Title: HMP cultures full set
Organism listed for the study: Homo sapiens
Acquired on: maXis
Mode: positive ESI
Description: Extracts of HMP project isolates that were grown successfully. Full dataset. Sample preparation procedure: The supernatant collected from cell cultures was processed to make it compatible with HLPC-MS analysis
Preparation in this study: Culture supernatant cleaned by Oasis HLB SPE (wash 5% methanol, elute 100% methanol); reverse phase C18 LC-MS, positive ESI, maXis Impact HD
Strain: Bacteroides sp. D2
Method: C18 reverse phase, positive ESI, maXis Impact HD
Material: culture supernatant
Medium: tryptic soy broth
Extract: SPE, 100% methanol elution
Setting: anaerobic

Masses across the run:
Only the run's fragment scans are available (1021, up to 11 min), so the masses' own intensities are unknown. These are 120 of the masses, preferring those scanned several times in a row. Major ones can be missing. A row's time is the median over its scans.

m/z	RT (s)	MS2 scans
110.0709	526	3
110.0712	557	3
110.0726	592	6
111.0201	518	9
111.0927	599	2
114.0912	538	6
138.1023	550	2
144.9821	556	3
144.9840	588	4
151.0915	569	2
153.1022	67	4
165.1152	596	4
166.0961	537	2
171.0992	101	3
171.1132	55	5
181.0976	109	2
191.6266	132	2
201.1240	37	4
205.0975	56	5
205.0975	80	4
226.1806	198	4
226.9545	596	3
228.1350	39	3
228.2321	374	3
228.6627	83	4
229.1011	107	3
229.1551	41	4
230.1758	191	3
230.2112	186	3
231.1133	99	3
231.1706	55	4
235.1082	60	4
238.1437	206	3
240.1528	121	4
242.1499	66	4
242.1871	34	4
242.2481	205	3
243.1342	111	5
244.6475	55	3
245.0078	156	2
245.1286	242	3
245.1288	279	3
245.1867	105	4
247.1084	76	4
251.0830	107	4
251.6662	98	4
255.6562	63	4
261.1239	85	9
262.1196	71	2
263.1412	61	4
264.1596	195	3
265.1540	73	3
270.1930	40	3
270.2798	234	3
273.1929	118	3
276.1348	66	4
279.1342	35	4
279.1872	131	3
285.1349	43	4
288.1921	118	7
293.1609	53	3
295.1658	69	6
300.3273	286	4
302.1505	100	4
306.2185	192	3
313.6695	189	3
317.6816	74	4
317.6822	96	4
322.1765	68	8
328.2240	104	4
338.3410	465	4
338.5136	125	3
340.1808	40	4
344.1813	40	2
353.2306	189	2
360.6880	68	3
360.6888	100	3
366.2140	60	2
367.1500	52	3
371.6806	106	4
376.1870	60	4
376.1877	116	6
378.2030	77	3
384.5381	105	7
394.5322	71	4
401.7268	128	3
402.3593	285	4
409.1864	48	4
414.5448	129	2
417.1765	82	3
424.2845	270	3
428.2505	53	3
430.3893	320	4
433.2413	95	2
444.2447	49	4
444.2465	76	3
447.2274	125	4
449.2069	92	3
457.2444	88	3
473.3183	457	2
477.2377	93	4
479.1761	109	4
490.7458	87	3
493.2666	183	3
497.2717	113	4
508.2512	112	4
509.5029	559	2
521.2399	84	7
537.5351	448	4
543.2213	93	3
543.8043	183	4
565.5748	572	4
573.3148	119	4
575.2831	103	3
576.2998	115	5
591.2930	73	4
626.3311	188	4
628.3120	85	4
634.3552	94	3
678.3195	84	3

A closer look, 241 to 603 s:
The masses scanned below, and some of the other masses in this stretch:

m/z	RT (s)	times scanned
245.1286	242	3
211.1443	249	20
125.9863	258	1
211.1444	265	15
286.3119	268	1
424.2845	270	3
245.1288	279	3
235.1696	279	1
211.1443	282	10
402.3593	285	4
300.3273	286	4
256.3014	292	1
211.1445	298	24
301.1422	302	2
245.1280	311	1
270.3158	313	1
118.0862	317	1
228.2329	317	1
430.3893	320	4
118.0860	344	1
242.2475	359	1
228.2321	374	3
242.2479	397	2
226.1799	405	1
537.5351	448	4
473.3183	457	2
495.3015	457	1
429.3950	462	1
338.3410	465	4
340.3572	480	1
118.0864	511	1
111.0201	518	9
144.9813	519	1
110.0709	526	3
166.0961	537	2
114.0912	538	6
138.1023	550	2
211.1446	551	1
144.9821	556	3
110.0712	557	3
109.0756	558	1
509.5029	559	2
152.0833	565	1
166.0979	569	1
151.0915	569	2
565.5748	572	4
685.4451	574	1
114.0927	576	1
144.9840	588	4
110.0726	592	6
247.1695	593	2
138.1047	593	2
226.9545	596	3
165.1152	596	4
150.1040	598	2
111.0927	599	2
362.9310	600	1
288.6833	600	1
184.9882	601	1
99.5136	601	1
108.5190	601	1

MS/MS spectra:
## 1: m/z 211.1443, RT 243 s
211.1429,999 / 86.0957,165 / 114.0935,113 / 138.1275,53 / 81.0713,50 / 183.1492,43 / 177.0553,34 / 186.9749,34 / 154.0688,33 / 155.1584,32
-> [M+H]+ of C11H18N2O2; a weak lead is Cyclo(proline-leucine), CC(C)CC1NC(=O)C2CCCN2C1=O or something close to it.

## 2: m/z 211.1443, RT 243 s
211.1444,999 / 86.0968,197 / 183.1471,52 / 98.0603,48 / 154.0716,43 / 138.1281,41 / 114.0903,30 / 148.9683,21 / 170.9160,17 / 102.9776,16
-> [M+H]+ of C11H18N2O2; a weak lead is Cyclo(proline-leucine), CC(C)CC1NC(=O)C2CCCN2C1=O or something close to it. (p = 0.57). Class: Carboxylic acids and derivatives.
Peaks:
m/z 86.0968 C5H12N+
m/z 98.0603 C5H8NO+
m/z 114.0903 C6H12NO+ loss of C5H7NO
m/z 138.1281 C9H16N+ loss of C2H3NO2
m/z 211.1444 precursor

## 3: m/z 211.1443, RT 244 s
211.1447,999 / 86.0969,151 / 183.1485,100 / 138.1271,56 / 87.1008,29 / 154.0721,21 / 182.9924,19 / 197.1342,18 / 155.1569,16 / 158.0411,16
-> C11H19N2O2+; most likely C11H18N2O2 as [M+H]+. No structure assigned. (p = 0.81). Class: Carboxylic acids and derivatives.
Structure candidates for C11H18N2O2 [M+H]+, most likely first:
Cyclo(proline-leucine), CC(C)CC1NC(=O)C2CCCN2C1=O, p=0.21
CCCCC1NC(=O)C2CCCN2C1=O, p=0.05
none of these, p=0.74
Peaks:
m/z 86.0969 C5H12N+
m/z 138.1271 C9H16N+ loss of C2H3NO2
m/z 154.0721 C7H10N2O2+•
m/z 183.1485 C10H19N2O+ loss of CO
m/z 211.1447 precursor

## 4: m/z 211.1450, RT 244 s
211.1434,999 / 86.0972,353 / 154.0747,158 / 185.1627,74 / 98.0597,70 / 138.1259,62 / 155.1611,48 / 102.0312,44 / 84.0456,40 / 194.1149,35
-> Composition C11H19N2O2+; not identified further. A better scan would help confirm this.

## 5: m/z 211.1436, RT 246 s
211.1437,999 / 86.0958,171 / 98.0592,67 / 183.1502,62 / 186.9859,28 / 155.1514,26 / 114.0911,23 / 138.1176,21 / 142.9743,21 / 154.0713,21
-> C11H19N2O2+; most likely C11H18N2O2 as [M+H]+. No structure assigned. (p = 0.82). Class: Carboxylic acids and derivatives.
Peaks:
m/z 86.0958 C5H12N+
m/z 98.0592 C5H8NO+
m/z 114.0911 C6H12NO+ loss of C5H7NO
m/z 211.1437 precursor

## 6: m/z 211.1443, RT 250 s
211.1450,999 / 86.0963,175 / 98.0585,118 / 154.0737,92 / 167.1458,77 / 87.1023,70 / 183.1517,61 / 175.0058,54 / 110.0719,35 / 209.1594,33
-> Composition C11H19N2O2+; not identified further.

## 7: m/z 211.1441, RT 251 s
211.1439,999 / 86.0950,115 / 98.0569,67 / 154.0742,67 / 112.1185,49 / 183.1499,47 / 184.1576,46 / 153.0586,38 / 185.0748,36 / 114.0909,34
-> [M+H]+ of C11H18N2O2; a weak lead is Cyclo(proline-leucine), CC(C)CC1NC(=O)C2CCCN2C1=O or something close to it.

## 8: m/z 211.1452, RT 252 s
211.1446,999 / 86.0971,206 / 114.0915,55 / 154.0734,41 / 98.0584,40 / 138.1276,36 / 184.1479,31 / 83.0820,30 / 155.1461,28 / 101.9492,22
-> [M+H]+ of C11H18N2O2; a weak lead is Cyclo(proline-leucine), CC(C)CC1NC(=O)C2CCCN2C1=O or something close to it. (p = 0.63). Class: Carboxylic acids and derivatives.
Structure candidates for C11H18N2O2 [M+H]+, most likely first:
Cyclo(proline-leucine), CC(C)CC1NC(=O)C2CCCN2C1=O, p=0.43
CCCCC1NC(=O)C2CCCN2C1=O, p=0.08
none of these, p=0.49
Peaks:
m/z 86.0971 C5H12N+
m/z 114.0915 C6H12NO+ loss of C5H7NO
m/z 138.1276 C9H16N+ loss of C2H3NO2
m/z 154.0734 C7H10N2O2+•
m/z 211.1446 precursor

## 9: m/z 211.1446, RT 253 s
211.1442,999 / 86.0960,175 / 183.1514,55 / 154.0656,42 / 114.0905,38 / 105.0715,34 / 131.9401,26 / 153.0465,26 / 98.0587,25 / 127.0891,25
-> C11H19N2O2+; most likely C11H18N2O2 as [M+H]+. No structure assigned.

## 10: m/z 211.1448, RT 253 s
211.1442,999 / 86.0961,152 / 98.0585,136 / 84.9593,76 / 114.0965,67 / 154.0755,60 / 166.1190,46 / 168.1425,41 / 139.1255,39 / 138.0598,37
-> C11H19N2O2+; most likely C11H18N2O2 as [M+H]+. No structure assigned.

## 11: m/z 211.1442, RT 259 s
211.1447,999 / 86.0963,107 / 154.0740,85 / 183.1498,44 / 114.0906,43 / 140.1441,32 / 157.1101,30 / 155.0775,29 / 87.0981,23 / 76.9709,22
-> [M+H]+ of C11H18N2O2; a weak lead is Cyclo(proline-leucine), CC(C)CC1NC(=O)C2CCCN2C1=O or something close to it. (p = 0.63).
Structure candidates for C11H18N2O2 [M+H]+, most likely first:
Cyclo(proline-leucine), CC(C)CC1NC(=O)C2CCCN2C1=O, p=0.43
CCCCC1NC(=O)C2CCCN2C1=O, p=0.08
none of these, p=0.49
Peaks:
m/z 86.0963 C5H12N+
m/z 114.0906 C6H12NO+ loss of C5H7NO
m/z 140.1441 C9H18N+ loss of C2HNO2
m/z 154.0740 C7H10N2O2+•
m/z 183.1498 C10H19N2O+ loss of CO
m/z 211.1447 precursor

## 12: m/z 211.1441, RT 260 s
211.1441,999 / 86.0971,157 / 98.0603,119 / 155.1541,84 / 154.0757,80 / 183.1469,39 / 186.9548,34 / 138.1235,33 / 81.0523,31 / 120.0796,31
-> [M+H]+ of C11H18N2O2; a weak lead is Cyclo(proline-leucine), CC(C)CC1NC(=O)C2CCCN2C1=O or something close to it.

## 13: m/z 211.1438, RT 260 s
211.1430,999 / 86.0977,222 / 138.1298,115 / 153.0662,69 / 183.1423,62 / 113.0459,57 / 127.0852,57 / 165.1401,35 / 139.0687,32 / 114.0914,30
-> C11H19N2O2+; most likely C11H18N2O2 as [M+H]+. No structure assigned.

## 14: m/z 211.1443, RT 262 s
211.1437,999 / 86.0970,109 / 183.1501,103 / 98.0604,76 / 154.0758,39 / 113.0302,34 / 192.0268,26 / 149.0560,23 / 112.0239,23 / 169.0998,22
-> Composition C11H19N2O2+; not identified further.

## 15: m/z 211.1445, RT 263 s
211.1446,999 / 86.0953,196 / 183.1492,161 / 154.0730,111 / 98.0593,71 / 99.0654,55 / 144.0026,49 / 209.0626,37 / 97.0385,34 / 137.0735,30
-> Composition C11H19N2O2+; not identified further. (p = 0.95). Class: Carboxylic acids and derivatives.
Structure candidates for C11H18N2O2 [M+H]+, most likely first:
Cyclo(proline-leucine), CC(C)CC1NC(=O)C2CCCN2C1=O, p=0.22
none of these, p=0.78
Peaks:
m/z 86.0953 C5H12N+
m/z 97.0385 C4H5N2O+
m/z 98.0593 C5H8NO+
m/z 154.0730 C7H10N2O2+•
m/z 183.1492 C10H19N2O+ loss of CO
m/z 211.1446 precursor

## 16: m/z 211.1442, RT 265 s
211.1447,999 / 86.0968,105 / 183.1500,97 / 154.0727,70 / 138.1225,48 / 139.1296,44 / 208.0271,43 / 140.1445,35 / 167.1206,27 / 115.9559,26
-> [M+H]+ of C11H18N2O2; a weak lead is Cyclo(proline-leucine), CC(C)CC1NC(=O)C2CCCN2C1=O or something close to it.

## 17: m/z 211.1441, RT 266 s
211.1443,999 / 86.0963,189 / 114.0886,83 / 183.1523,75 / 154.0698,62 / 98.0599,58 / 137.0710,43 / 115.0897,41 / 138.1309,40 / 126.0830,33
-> [M+H]+ of C11H18N2O2; a weak lead is Cyclo(proline-leucine), CC(C)CC1NC(=O)C2CCCN2C1=O or something close to it.

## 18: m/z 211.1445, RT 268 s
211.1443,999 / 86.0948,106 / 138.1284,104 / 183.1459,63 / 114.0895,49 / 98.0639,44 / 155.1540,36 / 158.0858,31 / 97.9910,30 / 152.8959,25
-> Composition C11H19N2O2+; not identified further.

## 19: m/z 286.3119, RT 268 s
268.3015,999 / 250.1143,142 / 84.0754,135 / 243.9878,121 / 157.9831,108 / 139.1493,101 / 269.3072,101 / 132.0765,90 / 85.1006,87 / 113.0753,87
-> Tentative composition C18H40NO+.

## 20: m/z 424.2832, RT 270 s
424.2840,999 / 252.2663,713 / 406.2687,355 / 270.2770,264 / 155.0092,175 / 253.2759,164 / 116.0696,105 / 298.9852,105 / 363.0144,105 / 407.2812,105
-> Tentative composition C20H43NO6P+. (p = 0.60).
Peaks:
m/z 116.0696 C5H10NO2+
m/z 155.0092 C3H8O5P+
m/z 252.2663 C17H34N+
m/z 270.2770 C17H36NO+
m/z 406.2687 C20H41NO5P+ loss of H2O
m/z 424.2840 precursor

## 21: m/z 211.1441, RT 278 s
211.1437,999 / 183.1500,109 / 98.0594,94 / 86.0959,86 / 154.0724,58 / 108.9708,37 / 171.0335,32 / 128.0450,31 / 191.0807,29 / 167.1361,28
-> Composition C11H19N2O2+; not identified further. (p = 1.00). Class: Carboxylic acids and derivatives.
Structure candidates for C11H18N2O2 [M+H]+, most likely first:
Cyclo(proline-leucine), CC(C)CC1NC(=O)C2CCCN2C1=O, p=0.34
CCCCC1NC(=O)C2CCCN2C1=O, p=0.08
none of these, p=0.58
Peaks:
m/z 86.0959 C5H12N+
m/z 98.0594 C5H8NO+
m/z 154.0724 C7H10N2O2+•
m/z 183.1500 C10H19N2O+ loss of CO
m/z 211.1437 precursor

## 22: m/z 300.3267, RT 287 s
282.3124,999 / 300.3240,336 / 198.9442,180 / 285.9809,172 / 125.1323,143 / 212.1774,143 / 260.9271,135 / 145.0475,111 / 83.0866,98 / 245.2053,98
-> Tentative composition C19H42NO+.

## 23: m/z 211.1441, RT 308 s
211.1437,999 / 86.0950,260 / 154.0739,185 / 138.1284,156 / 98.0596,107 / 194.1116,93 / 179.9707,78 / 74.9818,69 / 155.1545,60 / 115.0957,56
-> Composition C11H19N2O2+; not identified further. (p = 0.94).
Structure candidates for C11H18N2O2 [M+H]+, most likely first:
Cyclo(proline-leucine), CC(C)CC1NC(=O)C2CCCN2C1=O, p=0.13
CCCCC1NC(=O)C2CCCN2C1=O, p=0.05
none of these, p=0.82
Peaks:
m/z 86.0950 C5H12N+
m/z 98.0596 C5H8NO+
m/z 138.1284 C9H16N+ loss of C2H3NO2
m/z 154.0739 C7H10N2O2+•
m/z 155.1545 C9H19N2+ loss of C2O2
m/z 211.1437 precursor

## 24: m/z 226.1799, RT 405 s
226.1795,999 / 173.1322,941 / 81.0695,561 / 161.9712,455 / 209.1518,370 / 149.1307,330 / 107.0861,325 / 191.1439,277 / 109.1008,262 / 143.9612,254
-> Composition C13H24NO2+; not identified further. (p = 0.99).
Peaks:
m/z 81.0695 C6H9+
m/z 107.0861 C8H11+
m/z 109.1008 C8H13+
m/z 173.1322 C13H17+ loss of 2 H2O + NH3
m/z 191.1439 C13H19O+ loss of H2O + NH3
m/z 209.1518 C13H21O2+ loss of NH3
m/z 226.1795 precursor

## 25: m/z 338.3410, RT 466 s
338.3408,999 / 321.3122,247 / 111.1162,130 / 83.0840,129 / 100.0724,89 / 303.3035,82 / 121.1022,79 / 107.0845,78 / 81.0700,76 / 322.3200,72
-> Composition C22H44NO+; not identified further. (p = 1.00).
Peaks:
m/z 81.0700 C6H9+
m/z 83.0840 C6H11+
m/z 107.0845 C8H11+
m/z 111.1162 C8H15+
m/z 303.3035 C22H39+ loss of H2O + NH3
m/z 321.3122 C22H41O+ loss of NH3
m/z 338.3408 precursor

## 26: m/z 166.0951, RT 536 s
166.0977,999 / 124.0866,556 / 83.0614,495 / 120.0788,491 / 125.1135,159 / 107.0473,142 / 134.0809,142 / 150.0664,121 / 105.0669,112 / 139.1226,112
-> By mass alone: 134.0809 C5H12NO3+, 83.0614 C4H7N2+.

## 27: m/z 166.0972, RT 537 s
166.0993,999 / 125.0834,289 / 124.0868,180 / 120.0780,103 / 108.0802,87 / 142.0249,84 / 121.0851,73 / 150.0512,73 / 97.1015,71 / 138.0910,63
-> Mass differences fit C2H2O to 124.0868. By mass alone: 108.0802 C7H10N+, 97.1015 C7H13+.

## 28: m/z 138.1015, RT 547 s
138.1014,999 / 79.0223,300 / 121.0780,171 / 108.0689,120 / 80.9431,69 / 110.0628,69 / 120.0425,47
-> Tentative composition C7H12N3+. A better scan would help confirm this.

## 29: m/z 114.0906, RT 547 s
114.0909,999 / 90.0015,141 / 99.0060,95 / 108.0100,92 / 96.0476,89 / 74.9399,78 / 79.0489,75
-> Tentative composition C6H12NO+.

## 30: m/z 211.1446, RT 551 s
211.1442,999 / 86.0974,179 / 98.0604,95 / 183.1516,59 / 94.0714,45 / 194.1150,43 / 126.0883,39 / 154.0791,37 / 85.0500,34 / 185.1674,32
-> C11H19N2O2+; most likely C11H18N2O2 as [M+H]+. No structure assigned.

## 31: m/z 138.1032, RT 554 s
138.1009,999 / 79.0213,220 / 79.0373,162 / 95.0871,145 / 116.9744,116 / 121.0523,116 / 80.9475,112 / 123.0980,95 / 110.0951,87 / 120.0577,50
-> Tentative composition C7H12N3+. A better scan would help confirm this.

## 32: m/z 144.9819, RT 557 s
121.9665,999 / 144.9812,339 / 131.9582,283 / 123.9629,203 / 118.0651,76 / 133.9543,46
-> Reads as inorganic or metal-containing ion. (p = 0.80)

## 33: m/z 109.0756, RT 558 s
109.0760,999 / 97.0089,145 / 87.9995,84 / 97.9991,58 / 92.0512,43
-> Tentative composition C6H9N2+. A better scan would help confirm this.

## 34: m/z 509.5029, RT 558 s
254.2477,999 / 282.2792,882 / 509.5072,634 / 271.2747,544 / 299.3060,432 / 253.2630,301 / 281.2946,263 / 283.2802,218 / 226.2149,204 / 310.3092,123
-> Ranked ion formulas (unconfirmed): C32H65N2O2+, score 0.42.

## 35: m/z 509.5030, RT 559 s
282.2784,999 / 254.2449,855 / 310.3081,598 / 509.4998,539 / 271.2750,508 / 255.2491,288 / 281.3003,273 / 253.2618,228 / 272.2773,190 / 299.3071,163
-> C32H65N2O2+; most likely C32H64N2O2 as [M+H]+. No structure assigned. (p = 0.91).
Structure candidates for C32H64N2O2 [M+H]+, most likely first:
N-[2-(tetradecanoylamino)ethyl]hexadecanamide, CCCCCCCCCCCCCCCC(=O)NCCNC(=O)CCCCCCCCCCCCC, p=0.50
none of these, p=0.50
Peaks:
m/z 253.2618 C16H33N2+
m/z 271.2750 C16H35N2O+
m/z 282.2784 C18H36NO+
m/z 299.3071 C18H39N2O+
m/z 310.3081 C20H40NO+
m/z 509.4998 precursor

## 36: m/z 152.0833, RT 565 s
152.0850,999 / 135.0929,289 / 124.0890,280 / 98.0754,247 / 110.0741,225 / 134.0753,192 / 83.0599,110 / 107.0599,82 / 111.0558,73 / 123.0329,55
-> Mass differences fit CO to 124.0890. By mass alone: 111.0558 C5H7N2O+, 107.0599 C6H7N2+, 83.0599 C4H7N2+.

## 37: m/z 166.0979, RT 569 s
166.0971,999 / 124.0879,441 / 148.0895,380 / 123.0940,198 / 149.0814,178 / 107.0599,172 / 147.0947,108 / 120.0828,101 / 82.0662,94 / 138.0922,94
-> Tentative composition C8H12N3O+. A better scan would help confirm this.

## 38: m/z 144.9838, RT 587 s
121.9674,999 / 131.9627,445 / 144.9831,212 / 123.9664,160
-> Tentative composition C5H2N2NaS+. A better scan would help confirm this. Some main peaks are unassigned, so the spectrum may be mixed.

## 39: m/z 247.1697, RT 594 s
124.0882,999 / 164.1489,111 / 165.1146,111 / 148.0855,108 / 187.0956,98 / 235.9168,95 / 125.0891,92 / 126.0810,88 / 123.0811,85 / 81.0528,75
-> Tentative composition C16H23O2+. A better scan would help confirm this. (p = 0.89).
Peaks:
m/z 123.0811 C8H11O+

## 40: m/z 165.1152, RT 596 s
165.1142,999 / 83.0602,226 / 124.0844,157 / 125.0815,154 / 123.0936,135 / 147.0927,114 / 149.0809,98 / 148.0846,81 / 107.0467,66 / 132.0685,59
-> Possibly a dimer of the ion at 83.0602. By mass alone: 83.0602 C4H7N2+.

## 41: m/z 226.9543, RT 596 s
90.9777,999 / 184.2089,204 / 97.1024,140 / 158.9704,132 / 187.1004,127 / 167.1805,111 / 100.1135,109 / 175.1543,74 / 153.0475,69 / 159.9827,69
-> Reads as salt cluster ion. A better scan would help confirm this. (p = 0.74)

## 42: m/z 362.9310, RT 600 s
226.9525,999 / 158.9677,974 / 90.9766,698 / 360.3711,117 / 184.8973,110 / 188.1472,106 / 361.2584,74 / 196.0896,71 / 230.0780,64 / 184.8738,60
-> Reads as salt cluster ion (C2H9O10SNa6+). (p = 0.97)

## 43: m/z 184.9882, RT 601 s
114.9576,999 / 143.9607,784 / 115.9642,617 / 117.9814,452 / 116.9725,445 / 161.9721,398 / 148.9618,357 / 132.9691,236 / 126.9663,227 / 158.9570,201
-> Reads as inorganic or metal-containing ion. (p = 0.80)

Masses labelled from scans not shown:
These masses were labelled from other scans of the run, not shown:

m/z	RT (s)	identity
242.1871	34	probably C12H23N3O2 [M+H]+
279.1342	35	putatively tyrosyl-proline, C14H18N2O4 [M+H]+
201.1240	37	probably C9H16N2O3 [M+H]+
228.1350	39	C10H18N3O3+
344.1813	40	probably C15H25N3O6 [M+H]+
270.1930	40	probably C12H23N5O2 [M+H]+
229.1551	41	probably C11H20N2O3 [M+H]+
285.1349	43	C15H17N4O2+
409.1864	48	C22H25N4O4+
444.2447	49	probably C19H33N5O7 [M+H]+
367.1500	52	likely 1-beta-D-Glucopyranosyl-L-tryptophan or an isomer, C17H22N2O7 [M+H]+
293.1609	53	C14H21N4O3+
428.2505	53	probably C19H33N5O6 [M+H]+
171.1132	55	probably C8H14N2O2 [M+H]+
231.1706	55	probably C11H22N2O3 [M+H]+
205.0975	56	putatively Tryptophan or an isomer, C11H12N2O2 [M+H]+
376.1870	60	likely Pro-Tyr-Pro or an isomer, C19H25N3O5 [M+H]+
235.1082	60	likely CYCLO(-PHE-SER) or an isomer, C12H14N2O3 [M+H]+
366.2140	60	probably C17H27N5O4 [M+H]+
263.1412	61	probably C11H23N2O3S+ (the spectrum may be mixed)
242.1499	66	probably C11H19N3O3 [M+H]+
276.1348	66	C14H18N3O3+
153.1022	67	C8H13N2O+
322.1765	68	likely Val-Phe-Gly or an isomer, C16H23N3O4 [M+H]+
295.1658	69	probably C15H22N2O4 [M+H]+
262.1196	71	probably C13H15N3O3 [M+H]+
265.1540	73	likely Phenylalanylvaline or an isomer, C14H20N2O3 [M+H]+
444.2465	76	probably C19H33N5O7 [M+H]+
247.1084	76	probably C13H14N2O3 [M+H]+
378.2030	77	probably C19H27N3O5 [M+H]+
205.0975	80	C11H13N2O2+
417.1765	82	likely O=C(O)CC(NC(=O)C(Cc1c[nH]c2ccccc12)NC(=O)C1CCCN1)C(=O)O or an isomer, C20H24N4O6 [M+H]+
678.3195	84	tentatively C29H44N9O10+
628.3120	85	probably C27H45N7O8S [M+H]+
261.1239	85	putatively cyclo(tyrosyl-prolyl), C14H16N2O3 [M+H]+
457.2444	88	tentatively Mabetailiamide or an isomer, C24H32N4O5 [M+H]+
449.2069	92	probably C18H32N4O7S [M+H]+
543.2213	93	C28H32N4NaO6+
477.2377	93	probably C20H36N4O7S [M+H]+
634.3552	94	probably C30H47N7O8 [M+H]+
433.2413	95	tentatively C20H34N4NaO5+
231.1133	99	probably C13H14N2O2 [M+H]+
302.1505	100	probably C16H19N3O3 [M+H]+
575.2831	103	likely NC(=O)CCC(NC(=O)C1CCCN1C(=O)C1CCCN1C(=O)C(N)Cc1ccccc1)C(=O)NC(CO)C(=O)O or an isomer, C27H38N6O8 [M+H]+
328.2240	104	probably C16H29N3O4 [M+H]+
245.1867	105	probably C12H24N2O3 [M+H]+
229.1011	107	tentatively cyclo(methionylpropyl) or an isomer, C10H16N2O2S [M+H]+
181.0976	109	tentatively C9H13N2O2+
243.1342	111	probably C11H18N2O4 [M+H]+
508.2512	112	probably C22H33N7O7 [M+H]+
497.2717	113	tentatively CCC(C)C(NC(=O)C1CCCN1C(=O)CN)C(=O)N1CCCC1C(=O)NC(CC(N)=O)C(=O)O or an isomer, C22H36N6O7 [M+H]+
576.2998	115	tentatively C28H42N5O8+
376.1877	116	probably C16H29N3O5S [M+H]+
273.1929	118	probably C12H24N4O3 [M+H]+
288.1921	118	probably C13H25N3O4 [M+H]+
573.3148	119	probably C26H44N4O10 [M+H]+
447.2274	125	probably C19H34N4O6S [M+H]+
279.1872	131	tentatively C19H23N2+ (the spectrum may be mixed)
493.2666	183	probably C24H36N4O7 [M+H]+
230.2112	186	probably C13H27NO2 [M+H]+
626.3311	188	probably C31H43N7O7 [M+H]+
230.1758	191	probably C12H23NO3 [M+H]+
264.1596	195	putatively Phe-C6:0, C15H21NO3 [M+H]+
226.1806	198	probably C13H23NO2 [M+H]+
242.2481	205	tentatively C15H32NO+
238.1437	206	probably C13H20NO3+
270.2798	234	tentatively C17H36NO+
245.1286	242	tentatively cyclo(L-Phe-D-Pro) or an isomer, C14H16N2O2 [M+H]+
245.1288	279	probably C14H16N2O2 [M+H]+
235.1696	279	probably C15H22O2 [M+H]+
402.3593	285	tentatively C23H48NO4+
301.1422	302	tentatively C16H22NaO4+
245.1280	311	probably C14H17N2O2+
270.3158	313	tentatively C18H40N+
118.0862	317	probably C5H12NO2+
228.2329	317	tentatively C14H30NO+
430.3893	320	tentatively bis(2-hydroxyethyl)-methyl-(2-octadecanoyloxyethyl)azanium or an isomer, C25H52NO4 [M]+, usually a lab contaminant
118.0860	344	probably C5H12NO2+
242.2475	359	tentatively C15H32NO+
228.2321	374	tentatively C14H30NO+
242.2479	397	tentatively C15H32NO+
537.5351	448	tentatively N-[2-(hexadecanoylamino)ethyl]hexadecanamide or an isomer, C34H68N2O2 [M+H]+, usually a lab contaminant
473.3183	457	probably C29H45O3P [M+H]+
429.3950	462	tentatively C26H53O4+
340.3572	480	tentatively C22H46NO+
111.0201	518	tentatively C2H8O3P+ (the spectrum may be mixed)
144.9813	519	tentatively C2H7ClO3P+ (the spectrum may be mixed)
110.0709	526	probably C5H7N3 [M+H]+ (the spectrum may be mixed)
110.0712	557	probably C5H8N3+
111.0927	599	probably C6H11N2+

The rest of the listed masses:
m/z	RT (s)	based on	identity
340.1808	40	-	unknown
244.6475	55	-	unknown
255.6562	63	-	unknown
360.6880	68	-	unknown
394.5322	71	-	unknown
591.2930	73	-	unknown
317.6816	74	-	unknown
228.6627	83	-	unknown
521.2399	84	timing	probably [2M+H]+ of the molecule that gives 261.1239 (putatively cyclo(tyrosyl-prolyl))
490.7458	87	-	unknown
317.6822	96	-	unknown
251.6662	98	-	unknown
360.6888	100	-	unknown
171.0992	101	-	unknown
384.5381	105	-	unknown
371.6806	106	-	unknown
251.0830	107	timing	probably [M+Na]+ of the molecule that gives 229.1011 (tentatively cyclo(methionylpropyl) or an isomer)
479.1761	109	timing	probably [2M+Na]+ of the molecule that gives 229.1011 (tentatively cyclo(methionylpropyl) or an isomer)
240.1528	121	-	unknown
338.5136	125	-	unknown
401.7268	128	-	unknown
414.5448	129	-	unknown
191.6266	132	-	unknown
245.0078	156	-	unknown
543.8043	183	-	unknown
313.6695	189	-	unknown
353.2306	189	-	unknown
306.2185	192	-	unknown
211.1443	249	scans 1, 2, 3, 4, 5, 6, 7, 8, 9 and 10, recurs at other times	tentatively Cyclo(proline-leucine) or an isomer, C11H18N2O2 [M+H]+ (perhaps background, or a peak's tail)
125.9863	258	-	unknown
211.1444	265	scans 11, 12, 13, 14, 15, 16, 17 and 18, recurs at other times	tentatively Cyclo(proline-leucine) or an isomer, C11H18N2O2 [M+H]+ (perhaps background, or a peak's tail)
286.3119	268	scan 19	tentatively C18H40NO+
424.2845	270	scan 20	tentatively C20H43NO6P+
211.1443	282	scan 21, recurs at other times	C11H19N2O2+ (perhaps background, or a peak's tail)
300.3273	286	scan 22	tentatively C19H42NO+
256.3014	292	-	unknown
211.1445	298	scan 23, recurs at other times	C11H19N2O2+ (perhaps background, or a peak's tail)
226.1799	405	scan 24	C13H24NO2+
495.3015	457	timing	probably [M+Na]+ of the molecule that gives 473.3183 (C29H45O3P)
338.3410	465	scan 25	C22H44NO+
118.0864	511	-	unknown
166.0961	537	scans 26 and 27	unknown
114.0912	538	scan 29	tentatively C6H12NO+
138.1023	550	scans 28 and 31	tentatively C7H12N3+
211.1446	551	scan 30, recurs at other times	probably C11H18N2O2 [M+H]+ (perhaps background, or a peak's tail)
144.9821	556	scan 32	probably an inorganic or metal-containing ion
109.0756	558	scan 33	tentatively C6H9N2+
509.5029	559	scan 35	probably C32H64N2O2 [M+H]+
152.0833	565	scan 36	unknown
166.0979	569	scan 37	tentatively C8H12N3O+
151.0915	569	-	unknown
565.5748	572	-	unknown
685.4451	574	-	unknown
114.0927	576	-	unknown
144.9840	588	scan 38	tentatively C5H2N2NaS+ (the spectrum may be mixed)
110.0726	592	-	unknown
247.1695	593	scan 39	tentatively C16H23O2+
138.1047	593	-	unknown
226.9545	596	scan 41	probably a salt cluster ion
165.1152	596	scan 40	unknown
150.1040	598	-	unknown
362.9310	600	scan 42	probably a salt cluster ion
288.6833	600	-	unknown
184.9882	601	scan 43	probably an inorganic or metal-containing ion
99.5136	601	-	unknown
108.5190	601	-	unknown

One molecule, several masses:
- At 85 s, 2 masses probably come from one molecule, putatively cyclo(tyrosyl-prolyl) (C14H16N2O3): 261.1239 [M+H]+ and 521.2399 [2M+H]+.
- At 107 s, 3 masses probably come from one molecule, tentatively cyclo(methionylpropyl) or an isomer (C10H16N2O2S): 229.1011 [M+H]+, 251.0830 [M+Na]+ and 479.1761 [2M+Na]+.
- At 457 s, 2 masses probably come from one molecule, C29H45O3P: 473.3183 [M+H]+ and 495.3015 [M+Na]+.